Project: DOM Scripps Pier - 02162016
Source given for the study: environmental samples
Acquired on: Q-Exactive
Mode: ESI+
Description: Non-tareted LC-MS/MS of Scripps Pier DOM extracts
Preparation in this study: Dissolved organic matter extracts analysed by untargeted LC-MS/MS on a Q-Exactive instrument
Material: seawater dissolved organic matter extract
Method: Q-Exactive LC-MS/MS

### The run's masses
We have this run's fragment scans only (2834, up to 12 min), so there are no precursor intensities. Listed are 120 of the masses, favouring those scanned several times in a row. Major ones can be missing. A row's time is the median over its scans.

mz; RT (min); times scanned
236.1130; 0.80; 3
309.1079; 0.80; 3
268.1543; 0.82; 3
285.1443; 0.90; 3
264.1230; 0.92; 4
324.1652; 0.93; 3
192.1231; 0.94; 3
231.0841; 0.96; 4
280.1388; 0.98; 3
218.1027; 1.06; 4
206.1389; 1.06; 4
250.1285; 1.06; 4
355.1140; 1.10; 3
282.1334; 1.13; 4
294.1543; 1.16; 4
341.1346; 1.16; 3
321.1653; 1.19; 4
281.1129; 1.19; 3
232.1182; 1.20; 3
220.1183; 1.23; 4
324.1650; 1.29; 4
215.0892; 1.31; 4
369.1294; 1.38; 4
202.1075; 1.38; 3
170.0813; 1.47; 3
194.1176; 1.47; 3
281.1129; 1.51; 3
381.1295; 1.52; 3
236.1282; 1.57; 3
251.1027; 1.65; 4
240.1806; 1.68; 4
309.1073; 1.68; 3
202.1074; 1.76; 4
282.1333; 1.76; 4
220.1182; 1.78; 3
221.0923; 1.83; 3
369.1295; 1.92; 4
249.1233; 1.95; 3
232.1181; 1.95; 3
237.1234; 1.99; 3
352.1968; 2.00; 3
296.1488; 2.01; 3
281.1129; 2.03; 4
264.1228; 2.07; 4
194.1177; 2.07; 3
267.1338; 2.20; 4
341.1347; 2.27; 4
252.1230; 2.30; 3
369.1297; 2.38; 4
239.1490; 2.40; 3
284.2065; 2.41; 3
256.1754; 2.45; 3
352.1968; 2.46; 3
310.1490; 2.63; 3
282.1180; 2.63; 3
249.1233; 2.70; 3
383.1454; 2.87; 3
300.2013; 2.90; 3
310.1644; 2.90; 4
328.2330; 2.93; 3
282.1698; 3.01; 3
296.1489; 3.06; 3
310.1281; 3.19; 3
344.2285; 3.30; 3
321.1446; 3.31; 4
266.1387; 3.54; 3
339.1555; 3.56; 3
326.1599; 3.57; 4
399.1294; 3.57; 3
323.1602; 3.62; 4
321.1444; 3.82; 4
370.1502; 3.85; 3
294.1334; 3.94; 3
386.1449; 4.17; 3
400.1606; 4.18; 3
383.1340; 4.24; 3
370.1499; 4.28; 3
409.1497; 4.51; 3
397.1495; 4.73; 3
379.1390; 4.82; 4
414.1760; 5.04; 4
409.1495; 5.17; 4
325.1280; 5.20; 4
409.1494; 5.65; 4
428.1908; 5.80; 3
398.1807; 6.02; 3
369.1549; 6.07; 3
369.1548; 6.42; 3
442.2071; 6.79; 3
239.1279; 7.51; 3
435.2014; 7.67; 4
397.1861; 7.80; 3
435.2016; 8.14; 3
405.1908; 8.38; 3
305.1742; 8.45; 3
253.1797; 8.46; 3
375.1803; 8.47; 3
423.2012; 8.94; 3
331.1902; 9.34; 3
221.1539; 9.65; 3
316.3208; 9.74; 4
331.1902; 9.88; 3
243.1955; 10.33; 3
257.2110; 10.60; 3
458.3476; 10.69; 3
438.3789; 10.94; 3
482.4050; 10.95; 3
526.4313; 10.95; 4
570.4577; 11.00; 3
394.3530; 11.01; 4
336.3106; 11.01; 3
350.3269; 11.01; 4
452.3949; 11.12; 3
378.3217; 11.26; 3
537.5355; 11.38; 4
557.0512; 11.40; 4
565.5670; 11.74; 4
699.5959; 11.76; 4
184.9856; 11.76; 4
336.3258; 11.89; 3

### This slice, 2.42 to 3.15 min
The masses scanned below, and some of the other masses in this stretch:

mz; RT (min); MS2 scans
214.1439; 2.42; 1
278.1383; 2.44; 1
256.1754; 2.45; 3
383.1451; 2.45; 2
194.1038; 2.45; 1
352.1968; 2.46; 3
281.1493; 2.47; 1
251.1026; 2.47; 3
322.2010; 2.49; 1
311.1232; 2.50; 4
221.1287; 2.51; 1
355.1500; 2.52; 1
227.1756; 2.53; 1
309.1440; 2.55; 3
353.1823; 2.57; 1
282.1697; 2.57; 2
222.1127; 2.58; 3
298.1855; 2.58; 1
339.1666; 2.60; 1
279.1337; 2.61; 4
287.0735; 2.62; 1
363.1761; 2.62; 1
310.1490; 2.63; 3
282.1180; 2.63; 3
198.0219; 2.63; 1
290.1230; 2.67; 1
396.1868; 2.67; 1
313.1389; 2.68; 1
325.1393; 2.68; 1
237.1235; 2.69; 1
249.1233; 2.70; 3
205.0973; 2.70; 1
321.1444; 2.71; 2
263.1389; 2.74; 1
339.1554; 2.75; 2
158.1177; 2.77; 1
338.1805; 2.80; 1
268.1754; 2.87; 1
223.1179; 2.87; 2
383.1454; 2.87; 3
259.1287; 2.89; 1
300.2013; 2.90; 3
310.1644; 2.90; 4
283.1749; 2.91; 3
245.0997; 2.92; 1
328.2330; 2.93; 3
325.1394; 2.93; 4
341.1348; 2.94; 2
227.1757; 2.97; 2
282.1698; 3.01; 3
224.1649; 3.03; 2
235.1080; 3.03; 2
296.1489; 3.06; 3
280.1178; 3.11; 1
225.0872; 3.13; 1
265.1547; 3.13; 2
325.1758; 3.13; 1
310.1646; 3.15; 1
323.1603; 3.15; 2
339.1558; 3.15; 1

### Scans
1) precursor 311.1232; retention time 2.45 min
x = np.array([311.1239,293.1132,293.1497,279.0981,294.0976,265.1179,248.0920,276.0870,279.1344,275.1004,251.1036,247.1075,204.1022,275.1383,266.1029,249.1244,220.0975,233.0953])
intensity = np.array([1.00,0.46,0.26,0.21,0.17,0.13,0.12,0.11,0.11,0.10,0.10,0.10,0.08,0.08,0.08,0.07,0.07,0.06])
Composition C14H19N2O6+; not identified further.
Peak formulas, by exact mass: 204.1022 C12H14NO2+ | 220.0975 C12H14NO3+ | 247.1075 C13H15N2O3+ | 248.0920 C13H14NO4+ | 249.1244 C13H17N2O3+ | 251.1036 C12H15N2O4+ | 265.1179 C13H17N2O4+ | 266.1029 C13H16NO5+ | 276.0870 C14H14NO5+ | 279.0981 C13H15N2O5+ | 293.1132 C14H17N2O5+ | 294.0976 C14H16NO6+ | 311.1239 C14H19N2O6+ (precursor)

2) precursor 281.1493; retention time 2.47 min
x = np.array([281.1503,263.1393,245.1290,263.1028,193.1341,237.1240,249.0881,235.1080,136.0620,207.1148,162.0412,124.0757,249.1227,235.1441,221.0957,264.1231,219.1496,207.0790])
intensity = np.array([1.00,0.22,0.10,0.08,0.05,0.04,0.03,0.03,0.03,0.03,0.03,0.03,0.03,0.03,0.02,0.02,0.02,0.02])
Composition C14H21N2O4+; not identified further.
Peak formulas, by exact mass: 124.0757 C7H10NO+ | 193.1341 C11H17N2O+ | 219.1496 C13H19N2O+ | 235.1080 C12H15N2O3+ | 235.1441 C13H19N2O2+ | 237.1240 C12H17N2O3+ | 245.1290 C14H17N2O2+ | 249.1227 C13H17N2O3+ | 263.1393 C14H19N2O3+ | 264.1231 C14H18NO4+ | 281.1503 C14H21N2O4+ (precursor)

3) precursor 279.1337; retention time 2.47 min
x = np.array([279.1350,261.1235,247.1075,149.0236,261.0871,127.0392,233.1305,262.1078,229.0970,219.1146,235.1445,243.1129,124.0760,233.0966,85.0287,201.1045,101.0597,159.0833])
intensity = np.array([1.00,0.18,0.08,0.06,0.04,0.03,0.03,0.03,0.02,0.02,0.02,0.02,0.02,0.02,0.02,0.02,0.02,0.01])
Composition C14H19N2O4+; not identified further.
Peak formulas, by exact mass: 85.0287 C4H5O2+ | 101.0597 C5H9O2+ | 124.0760 C7H10NO+ | 127.0392 C6H7O3+ | 149.0236 C8H5O3+ | 229.0970 C13H13N2O2+ | 235.1445 C13H19N2O2+ | 243.1129 C14H15N2O2+ | 247.1075 C13H15N2O3+ | 261.1235 C14H17N2O3+ | 262.1078 C14H16NO4+ | 279.1350 C14H19N2O4+ (precursor)

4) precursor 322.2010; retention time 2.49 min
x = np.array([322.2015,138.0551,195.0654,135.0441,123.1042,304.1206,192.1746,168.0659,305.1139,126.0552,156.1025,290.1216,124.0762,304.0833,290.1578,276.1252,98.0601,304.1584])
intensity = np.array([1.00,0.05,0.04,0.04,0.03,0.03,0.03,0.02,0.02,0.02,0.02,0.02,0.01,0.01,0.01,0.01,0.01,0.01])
Composition C18H28NO4+; not identified further.
Peak formulas, by exact mass: 98.0601 C5H8NO+ | 124.0762 C7H10NO+ | 126.0552 C6H8NO2+ | 135.0441 C8H7O2+ | 138.0551 C7H8NO2+ | 156.1025 C8H14NO2+ | 168.0659 C8H10NO3+ | 192.1746 C13H22N+ | 195.0654 C10H11O4+ | 322.2015 C18H28NO4+ (precursor)

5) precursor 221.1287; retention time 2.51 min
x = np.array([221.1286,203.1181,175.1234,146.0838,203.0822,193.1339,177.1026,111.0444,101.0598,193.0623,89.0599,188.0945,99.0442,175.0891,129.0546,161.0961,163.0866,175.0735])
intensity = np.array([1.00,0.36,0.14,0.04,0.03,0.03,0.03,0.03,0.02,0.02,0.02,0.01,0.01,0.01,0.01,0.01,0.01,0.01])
Composition C12H17N2O2+; not identified further.
Peak formulas, by exact mass: 101.0598 C5H9O2+ | 111.0444 C6H7O2+ | 146.0838 C9H10N2+• | 175.1234 C11H15N2+ | 177.1026 C10H13N2O+ | 193.1339 C11H17N2O+ | 203.1181 C12H15N2O+ | 221.1286 C12H17N2O2+ (precursor)

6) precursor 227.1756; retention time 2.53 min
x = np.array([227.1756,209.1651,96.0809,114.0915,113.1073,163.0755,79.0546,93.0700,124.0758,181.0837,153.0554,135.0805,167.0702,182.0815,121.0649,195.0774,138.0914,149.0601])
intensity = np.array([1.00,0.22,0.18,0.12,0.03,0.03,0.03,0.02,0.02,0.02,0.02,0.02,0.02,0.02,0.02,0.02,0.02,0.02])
Composition C12H23N2O2+; not identified further.
Peak formulas, by exact mass: 79.0546 C6H7+ | 93.0700 C7H9+ | 96.0809 C6H10N+ | 113.1073 C6H13N2+ | 114.0915 C6H12NO+ | 121.0649 C8H9O+ | 124.0758 C7H10NO+ | 135.0805 C9H11O+ | 138.0914 C8H12NO+ | 209.1651 C12H21N2O+ | 227.1756 C12H23N2O2+ (precursor)

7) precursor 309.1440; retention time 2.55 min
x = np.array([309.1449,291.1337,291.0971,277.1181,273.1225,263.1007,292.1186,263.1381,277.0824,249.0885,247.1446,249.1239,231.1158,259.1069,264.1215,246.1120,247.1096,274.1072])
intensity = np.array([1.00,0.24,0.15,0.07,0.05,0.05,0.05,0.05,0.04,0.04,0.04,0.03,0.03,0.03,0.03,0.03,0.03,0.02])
Composition C15H21N2O5+; not identified further.

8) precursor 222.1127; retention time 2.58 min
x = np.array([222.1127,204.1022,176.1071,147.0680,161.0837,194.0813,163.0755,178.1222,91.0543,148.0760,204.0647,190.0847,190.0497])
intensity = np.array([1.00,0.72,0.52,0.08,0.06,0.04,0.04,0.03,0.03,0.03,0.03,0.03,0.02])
Composition C12H16NO3+; not identified further.
Peak formulas, by exact mass: 91.0543 C7H7+ | 147.0680 C9H9NO+• | 163.0755 C10H11O2+ | 176.1071 C11H14NO+ | 178.1222 C11H16NO+ | 194.0813 C10H12NO3+ | 204.1022 C12H14NO2+ | 222.1127 C12H16NO3+ (precursor)

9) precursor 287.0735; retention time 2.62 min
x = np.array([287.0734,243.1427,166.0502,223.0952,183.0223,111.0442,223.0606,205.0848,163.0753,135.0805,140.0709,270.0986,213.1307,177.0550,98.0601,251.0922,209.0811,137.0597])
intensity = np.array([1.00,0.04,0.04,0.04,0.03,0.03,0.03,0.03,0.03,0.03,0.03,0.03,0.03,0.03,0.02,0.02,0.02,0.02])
Composition C10H16NaO8+; not identified further. This ion alone may not settle the call.

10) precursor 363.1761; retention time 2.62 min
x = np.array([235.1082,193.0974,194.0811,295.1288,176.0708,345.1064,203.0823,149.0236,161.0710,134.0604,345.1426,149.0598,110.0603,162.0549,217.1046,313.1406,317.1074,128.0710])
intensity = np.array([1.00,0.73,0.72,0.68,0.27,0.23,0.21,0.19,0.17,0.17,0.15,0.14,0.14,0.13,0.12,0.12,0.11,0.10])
Ion C15H27N2O8+, likely [M+H]+ of C15H26N2O8; structure open.
Ranked candidates for C15H26N2O8 [M+H]+: 0.13 COC(=O)C1(OC)CC(O)C(NC(C)=O)C(C(NC(C)=O)C(C)O)O1 (in silico) | 0.87 none of these
Peak formulas, by exact mass: 110.0603 C6H8NO+ | 128.0710 C6H10NO2+ | 134.0604 C8H8NO+ | 149.0236 C8H5O3+ | 149.0598 C9H9O2+ | 161.0710 C9H9N2O+ | 162.0549 C9H8NO2+ | 176.0708 C10H10NO2+ | 193.0974 C10H13N2O2+ | 194.0811 C10H12NO3+ | 235.1082 C12H15N2O3+ | 295.1288 C14H19N2O5+ | 313.1406 C14H21N2O6+ | 345.1426 C15H23NO8+•

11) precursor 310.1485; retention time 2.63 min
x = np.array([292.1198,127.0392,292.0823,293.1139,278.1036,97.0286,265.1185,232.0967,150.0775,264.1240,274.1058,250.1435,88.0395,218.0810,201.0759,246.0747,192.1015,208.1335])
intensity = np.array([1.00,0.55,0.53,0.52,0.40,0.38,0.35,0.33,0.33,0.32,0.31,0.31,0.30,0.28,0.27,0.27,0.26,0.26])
Low-mass fragments fit 127.0392 C6H7O3+, 97.0286 C5H5O2+, 88.0395 C3H6NO2+.

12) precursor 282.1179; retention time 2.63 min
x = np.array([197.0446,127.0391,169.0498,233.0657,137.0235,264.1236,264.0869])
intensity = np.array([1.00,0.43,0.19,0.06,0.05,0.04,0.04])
Ion C10H20NO8+, likely [M+NH4]+ of C10H16O8; structure open.
Peak formulas, by exact mass: 127.0391 C6H7O3+ | 137.0235 C7H5O3+ | 169.0498 C8H9O4+ | 197.0446 C9H9O5+ | 233.0657 C9H13O7+

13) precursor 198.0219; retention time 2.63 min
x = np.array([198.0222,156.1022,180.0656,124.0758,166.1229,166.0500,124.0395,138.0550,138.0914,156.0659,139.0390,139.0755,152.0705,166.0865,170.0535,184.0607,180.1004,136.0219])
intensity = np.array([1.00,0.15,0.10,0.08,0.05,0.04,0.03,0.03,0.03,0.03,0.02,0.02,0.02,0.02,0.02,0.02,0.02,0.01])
Low-mass fragments fit 139.0390 C7H7O3+, 138.0550 C7H8NO2+, 124.0395 C6H6NO2+.

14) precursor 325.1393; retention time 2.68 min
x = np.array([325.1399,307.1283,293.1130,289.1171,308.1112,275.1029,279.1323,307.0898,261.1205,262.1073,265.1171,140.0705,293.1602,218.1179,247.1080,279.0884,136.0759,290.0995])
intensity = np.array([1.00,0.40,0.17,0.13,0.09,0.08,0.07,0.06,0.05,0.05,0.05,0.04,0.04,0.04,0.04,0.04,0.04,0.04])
Composition C15H21N2O6+; not identified further.
Peak formulas, by exact mass: 136.0759 C8H10NO+ | 140.0705 C7H10NO2+ | 218.1179 C13H16NO2+ | 247.1080 C13H15N2O3+ | 262.1073 C14H16NO4+ | 275.1029 C14H15N2O4+ | 293.1130 C14H17N2O5+ | 307.1283 C15H19N2O5+ | 325.1399 C15H21N2O6+ (precursor)

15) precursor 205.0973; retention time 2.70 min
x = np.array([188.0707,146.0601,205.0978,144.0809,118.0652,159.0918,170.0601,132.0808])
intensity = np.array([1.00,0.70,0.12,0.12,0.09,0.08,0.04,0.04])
Level 2: Tryptophan | C11H12N2O2 | [M+H]+ | c1ccc2[nH]cc(CC(N)C(=O)O)c2c1 Alternative with the same formula: O=C(O)CNCc1c[nH]c2ccccc12. Belongs to Organoheterocyclic compounds > Indoles and derivatives.
Peak formulas, by exact mass: 118.0652 C8H8N+ | 132.0808 C9H10N+ | 144.0809 C10H10N+ | 146.0601 C9H8NO+ | 159.0918 C10H11N2+ | 170.0601 C11H8NO+ | 188.0707 C11H10NO2+ | 205.0978 C11H13N2O2+ (precursor)

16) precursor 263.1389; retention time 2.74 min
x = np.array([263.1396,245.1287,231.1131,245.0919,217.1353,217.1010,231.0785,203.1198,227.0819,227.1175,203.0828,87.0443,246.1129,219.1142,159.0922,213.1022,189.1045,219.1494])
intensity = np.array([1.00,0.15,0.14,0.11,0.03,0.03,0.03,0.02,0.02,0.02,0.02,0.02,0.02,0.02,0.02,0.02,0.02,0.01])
Composition C14H19N2O3+; not identified further. Possibly formed in the source.
Peak formulas, by exact mass: 87.0443 C4H7O2+ | 159.0922 C10H11N2+ | 213.1022 C13H13N2O+ | 219.1494 C13H19N2O+ | 227.1175 C14H15N2O+ | 231.1131 C13H15N2O2+ | 245.1287 C14H17N2O2+ | 246.1129 C14H16NO3+ | 263.1396 C14H19N2O3+ (precursor)

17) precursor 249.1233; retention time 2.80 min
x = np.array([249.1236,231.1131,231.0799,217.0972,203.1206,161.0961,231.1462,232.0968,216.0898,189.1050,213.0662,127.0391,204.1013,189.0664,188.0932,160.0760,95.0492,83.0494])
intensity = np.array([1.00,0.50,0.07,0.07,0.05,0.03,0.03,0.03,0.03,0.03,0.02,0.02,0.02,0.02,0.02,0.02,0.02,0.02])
Composition C13H17N2O3+; not identified further.
Peak formulas, by exact mass: 127.0391 C6H7O3+ | 161.0961 C11H13O+ | 189.0664 C10H9N2O2+ | 204.1013 C12H14NO2+ | 217.0972 C12H13N2O2+ | 231.1131 C13H15N2O2+ | 232.0968 C13H14NO3+ | 249.1236 C13H17N2O3+ (precursor)

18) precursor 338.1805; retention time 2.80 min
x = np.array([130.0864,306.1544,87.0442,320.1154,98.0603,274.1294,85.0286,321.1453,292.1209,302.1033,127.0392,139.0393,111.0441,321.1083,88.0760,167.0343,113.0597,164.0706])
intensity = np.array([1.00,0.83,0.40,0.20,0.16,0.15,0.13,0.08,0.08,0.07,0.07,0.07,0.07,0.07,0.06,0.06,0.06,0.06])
Formula candidates: C14H28NO8+ 0.56. Under C14H28NO8+: fragments: 306.1544 C13H24NO7+, 274.1294 C12H20NO6+, 167.0343 C8H7O4+, 164.0706 C9H10NO2+, 139.0393 C7H7O3+, 127.0392 C6H7O3+, 113.0597 C6H9O2+, 111.0441 C6H7O2+, 87.0442 C4H7O2+, 85.0286 C4H5O2+. Mass differences fit CH4O to 306.1544.

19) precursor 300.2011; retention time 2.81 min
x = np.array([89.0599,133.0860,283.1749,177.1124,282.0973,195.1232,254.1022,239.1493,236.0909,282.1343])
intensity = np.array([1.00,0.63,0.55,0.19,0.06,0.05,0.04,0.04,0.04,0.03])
C12H26O7, seen as [M+NH4]+; assigned to Hexaethylene glycol, OCCOCCOCCOCCOCCOCCO. Likely class: Organooxygen compounds.
Ranked candidates for C12H26O7 [M+NH4]+: 0.93 Hexaethylene glycol, OCCOCCOCCOCCOCCOCCO | 0.07 none of these
Peak formulas, by exact mass: 89.0599 C4H9O2+ (piece *CCOCCO) | 133.0860 C6H13O3+ (piece *CCOCCOCCO) | 195.1232 C8H19O5+ (piece *OCCOCCOCCOCCO) | 283.1749 C12H27O7+

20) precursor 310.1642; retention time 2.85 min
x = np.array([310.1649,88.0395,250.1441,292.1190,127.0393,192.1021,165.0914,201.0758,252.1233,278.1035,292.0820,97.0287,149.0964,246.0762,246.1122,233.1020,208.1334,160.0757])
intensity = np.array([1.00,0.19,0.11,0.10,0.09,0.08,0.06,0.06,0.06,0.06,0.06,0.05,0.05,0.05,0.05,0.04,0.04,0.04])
Tentative composition C16H24NO5+.
Peak formulas, by exact mass: 88.0395 C3H6NO2+ | 97.0287 C5H5O2+ | 127.0393 C6H7O3+ | 149.0964 C10H13O+ | 160.0757 C10H10NO+ | 165.0914 C10H13O2+ | 192.1021 C11H14NO2+ | 201.0758 C9H13O5+ | 208.1334 C12H18NO2+ | 246.1122 C14H16NO3+ | 250.1441 C14H20NO3+ | 252.1233 C13H18NO4+ | 310.1649 C16H24NO5+ (precursor)

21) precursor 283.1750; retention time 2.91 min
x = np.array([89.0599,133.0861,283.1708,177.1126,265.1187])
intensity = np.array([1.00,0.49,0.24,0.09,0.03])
Comes out with scan 19, and the two masses fit one molecule, C12H26O7, as [M+NH4]+ there and [M+H]+ here. C12H26O7, seen as [M+H]+. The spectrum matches Hexaethylene glycol, OCCOCCOCCOCCOCCOCCO (MSI level 2). Stereochemistry is not determined. Compound class: Organooxygen compounds.
Peak formulas, by exact mass: 89.0599 C4H9O2+ (piece *CCOCCO) | 133.0861 C6H13O3+ (piece *CCOCCOCCO) | 177.1126 C8H17O4+ (piece *CCOCCOCCOCCO)

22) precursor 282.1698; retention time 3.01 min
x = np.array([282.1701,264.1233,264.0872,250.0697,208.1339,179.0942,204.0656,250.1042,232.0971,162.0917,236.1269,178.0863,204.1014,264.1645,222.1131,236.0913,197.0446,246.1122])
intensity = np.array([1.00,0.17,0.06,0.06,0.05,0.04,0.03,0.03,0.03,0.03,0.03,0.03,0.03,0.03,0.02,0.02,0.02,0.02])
Ion C15H24NO4+, likely [M+H]+ of C15H23NO4; structure open.

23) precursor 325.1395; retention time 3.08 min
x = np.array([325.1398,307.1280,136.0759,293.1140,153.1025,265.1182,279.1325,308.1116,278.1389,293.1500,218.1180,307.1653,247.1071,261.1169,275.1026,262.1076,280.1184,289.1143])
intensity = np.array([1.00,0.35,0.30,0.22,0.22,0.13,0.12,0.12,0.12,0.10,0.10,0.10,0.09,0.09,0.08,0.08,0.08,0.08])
Composition C15H21N2O6+; not identified further.
Peak formulas, by exact mass: 136.0759 C8H10NO+ | 153.1025 C8H13N2O+ | 218.1180 C13H16NO2+ | 247.1071 C13H15N2O3+ | 262.1076 C14H16NO4+ | 265.1182 C13H17N2O4+ | 275.1026 C14H15N2O4+ | 280.1184 C14H18NO5+ | 293.1140 C14H17N2O5+ | 325.1398 C15H21N2O6+ (precursor)

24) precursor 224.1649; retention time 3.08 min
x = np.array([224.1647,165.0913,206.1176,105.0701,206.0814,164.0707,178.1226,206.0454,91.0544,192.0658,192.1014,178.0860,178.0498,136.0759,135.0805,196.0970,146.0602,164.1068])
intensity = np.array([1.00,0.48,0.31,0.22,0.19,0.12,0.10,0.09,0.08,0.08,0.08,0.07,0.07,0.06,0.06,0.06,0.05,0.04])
Ion C13H22NO2+, likely [M+H]+ of C13H21NO2; structure open.

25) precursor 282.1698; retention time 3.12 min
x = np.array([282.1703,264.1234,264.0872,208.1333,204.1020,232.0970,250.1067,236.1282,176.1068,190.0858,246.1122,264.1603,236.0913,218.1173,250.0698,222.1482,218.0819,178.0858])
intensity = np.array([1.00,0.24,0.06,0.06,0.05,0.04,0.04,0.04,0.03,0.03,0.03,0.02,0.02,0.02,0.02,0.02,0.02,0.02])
Ion C15H24NO4+, likely [M+H]+ of C15H23NO4; structure open.

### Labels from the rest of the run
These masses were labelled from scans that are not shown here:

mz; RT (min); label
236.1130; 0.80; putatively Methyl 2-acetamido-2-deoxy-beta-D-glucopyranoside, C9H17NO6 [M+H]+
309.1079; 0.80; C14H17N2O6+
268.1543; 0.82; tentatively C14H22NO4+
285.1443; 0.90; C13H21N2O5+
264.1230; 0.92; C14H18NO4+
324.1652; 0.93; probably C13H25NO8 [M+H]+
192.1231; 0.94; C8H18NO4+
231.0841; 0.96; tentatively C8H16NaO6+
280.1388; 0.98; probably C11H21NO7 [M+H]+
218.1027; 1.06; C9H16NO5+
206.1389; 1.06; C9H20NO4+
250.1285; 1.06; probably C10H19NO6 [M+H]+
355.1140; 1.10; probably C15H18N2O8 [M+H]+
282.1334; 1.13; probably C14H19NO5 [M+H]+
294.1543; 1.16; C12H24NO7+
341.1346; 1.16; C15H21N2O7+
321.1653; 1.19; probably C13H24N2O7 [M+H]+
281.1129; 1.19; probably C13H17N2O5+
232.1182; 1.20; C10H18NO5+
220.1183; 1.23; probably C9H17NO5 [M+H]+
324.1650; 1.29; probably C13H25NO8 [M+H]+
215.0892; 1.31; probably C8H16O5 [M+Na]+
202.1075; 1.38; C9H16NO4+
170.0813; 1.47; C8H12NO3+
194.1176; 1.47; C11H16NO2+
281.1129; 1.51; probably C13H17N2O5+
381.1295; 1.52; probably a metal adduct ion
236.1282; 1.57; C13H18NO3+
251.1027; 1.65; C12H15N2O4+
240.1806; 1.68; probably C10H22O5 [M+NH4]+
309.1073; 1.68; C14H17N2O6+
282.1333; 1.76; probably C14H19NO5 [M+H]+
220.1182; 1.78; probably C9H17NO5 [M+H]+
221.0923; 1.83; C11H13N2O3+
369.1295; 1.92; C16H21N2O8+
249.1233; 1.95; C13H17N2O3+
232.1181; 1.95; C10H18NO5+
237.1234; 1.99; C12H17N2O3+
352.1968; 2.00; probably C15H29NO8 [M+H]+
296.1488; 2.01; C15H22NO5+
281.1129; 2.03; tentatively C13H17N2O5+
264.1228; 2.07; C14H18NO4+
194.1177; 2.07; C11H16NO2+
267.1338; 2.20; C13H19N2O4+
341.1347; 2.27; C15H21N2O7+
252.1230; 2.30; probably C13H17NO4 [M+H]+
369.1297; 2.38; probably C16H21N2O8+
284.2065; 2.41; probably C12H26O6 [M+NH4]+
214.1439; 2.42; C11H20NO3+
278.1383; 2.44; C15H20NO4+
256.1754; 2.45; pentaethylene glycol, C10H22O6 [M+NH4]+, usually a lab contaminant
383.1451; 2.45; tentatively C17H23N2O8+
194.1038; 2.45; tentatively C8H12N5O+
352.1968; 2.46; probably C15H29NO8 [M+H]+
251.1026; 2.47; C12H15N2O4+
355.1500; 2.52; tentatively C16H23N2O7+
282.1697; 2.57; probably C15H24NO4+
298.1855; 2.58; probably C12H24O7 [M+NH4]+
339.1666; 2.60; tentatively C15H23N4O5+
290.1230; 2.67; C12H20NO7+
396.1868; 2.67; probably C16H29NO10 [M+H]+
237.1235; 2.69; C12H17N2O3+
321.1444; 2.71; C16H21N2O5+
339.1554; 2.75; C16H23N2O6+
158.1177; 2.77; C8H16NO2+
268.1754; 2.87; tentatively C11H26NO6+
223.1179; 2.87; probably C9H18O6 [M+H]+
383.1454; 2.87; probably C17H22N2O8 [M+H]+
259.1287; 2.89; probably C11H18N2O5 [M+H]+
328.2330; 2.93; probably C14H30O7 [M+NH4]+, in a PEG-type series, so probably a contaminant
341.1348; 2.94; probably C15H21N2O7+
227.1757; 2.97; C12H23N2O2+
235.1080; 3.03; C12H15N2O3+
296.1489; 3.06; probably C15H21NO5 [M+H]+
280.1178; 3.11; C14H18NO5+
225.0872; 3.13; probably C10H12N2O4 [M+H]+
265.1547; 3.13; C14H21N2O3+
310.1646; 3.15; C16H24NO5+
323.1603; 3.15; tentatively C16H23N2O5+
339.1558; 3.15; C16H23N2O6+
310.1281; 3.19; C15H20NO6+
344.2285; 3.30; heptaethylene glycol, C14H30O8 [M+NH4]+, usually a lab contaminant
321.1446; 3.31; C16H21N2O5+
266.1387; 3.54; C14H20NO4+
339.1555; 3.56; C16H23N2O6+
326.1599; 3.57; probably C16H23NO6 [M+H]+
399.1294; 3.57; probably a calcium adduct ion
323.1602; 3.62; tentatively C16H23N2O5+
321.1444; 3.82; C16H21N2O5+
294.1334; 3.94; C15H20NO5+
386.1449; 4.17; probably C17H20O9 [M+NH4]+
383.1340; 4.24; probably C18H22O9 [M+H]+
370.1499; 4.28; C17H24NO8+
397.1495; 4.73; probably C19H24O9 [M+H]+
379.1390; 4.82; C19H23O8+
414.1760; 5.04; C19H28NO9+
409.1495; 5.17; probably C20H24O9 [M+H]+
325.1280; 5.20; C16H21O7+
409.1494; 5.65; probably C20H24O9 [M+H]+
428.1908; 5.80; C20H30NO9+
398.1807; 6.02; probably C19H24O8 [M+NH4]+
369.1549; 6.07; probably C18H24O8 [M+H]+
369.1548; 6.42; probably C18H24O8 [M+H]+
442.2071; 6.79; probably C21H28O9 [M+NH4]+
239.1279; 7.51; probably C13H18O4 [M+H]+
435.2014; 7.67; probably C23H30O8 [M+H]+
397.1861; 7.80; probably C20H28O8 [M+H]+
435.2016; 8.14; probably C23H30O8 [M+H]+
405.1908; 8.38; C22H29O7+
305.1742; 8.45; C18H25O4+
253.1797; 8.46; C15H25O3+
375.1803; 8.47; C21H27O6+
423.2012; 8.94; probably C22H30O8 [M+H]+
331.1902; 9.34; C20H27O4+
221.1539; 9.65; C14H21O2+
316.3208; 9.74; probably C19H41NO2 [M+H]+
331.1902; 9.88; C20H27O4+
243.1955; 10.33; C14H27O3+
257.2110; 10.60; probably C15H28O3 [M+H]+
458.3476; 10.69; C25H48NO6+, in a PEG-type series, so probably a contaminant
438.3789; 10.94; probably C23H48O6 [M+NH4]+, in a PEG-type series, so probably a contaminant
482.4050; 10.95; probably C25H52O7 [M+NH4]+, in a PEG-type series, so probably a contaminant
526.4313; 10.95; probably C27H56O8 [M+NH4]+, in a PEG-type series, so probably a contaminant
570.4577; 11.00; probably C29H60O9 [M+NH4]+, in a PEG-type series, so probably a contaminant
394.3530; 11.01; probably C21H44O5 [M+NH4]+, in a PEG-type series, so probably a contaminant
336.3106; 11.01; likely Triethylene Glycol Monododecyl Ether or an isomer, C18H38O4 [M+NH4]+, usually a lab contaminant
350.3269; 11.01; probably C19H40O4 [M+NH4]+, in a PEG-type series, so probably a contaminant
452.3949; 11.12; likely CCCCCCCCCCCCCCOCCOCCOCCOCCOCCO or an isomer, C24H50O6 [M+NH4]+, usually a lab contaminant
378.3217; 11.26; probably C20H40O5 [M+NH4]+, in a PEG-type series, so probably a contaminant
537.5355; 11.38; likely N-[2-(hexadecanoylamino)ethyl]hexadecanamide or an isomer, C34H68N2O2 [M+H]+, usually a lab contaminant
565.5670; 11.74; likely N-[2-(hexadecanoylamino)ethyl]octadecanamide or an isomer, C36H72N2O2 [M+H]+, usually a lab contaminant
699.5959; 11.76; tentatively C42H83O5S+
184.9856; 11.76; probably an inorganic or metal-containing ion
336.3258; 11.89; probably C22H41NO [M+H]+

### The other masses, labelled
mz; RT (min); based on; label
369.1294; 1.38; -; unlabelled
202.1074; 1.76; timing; probably [M+H-H2O]+ of the molecule that gives 220.1182 (C9H17NO5)
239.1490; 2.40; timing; probably [M+H]+ of the molecule that gives 256.1754 (pentaethylene glycol), usually a lab contaminant
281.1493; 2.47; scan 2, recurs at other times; C14H21N2O4+ (perhaps background, or a peak's tail)
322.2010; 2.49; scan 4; C18H28NO4+
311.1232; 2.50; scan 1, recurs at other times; C14H19N2O6+ (perhaps background, or a peak's tail)
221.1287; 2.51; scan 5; C12H17N2O2+
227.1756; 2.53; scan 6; C12H23N2O2+
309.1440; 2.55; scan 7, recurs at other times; probably C15H21N2O5+ (perhaps background, or a peak's tail)
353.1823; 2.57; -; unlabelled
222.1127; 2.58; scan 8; C12H16NO3+
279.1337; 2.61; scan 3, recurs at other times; C14H19N2O4+ (perhaps background, or a peak's tail)
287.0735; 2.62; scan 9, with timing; probably [M+Na]+ of the molecule that gives 282.1180 (C10H16O8)
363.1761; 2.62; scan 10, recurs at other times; probably C15H26N2O8 [M+H]+ (perhaps background, or a peak's tail)
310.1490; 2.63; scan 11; unlabelled
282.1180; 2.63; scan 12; probably C10H16O8 [M+NH4]+
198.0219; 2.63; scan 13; unlabelled
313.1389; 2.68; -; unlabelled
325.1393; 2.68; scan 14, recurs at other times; C15H21N2O6+ (perhaps background, or a peak's tail)
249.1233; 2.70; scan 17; C13H17N2O3+
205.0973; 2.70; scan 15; putatively Tryptophan or an isomer, C11H12N2O2 [M+H]+
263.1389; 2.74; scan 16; C14H19N2O3+
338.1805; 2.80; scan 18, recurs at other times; unlabelled (perhaps background, or a peak's tail)
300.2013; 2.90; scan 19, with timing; probably [M+NH4]+ of the molecule that gives 283.1749 (putatively Hexaethylene glycol), usually a lab contaminant
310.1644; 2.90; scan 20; tentatively C16H24NO5+
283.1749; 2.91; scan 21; putatively Hexaethylene glycol, C12H26O7 [M+H]+, usually a lab contaminant
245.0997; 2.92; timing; probably [M+Na]+ of the molecule that gives 223.1179 (C9H18O6)
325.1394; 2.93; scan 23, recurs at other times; C15H21N2O6+ (perhaps background, or a peak's tail)
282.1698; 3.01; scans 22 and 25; probably C15H23NO4 [M+H]+
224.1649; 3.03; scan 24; probably C13H21NO2 [M+H]+
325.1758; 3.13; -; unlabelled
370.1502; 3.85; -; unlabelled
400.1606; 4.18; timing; probably [M+NH4]+ of the molecule that gives 383.1340 (C18H22O9)
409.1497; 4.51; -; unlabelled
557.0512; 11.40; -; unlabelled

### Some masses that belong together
- At 1.78 min, 2 masses probably come from one molecule, C9H17NO5: 220.1182 [M+H]+ and 202.1074 [M+H-H2O]+.
- At 2.45 min, 2 masses probably come from one molecule, pentaethylene glycol (C10H22O6), usually a lab contaminant: 256.1754 [M+NH4]+ and 239.1490 [M+H]+.
- At 2.63 min, 2 masses probably come from one molecule, C10H16O8: 282.1180 [M+NH4]+ and 287.0735 [M+Na]+.
- At 2.87 min, 2 masses probably come from one molecule, C9H18O6: 223.1179 [M+H]+ and 245.0997 [M+Na]+.
- At 2.91 min, 2 masses probably come from one molecule, putatively Hexaethylene glycol (C12H26O7), usually a lab contaminant: 283.1749 [M+H]+ and 300.2013 [M+NH4]+.
- At 4.24 min, 2 masses probably come from one molecule, C18H22O9: 383.1340 [M+H]+ and 400.1606 [M+NH4]+.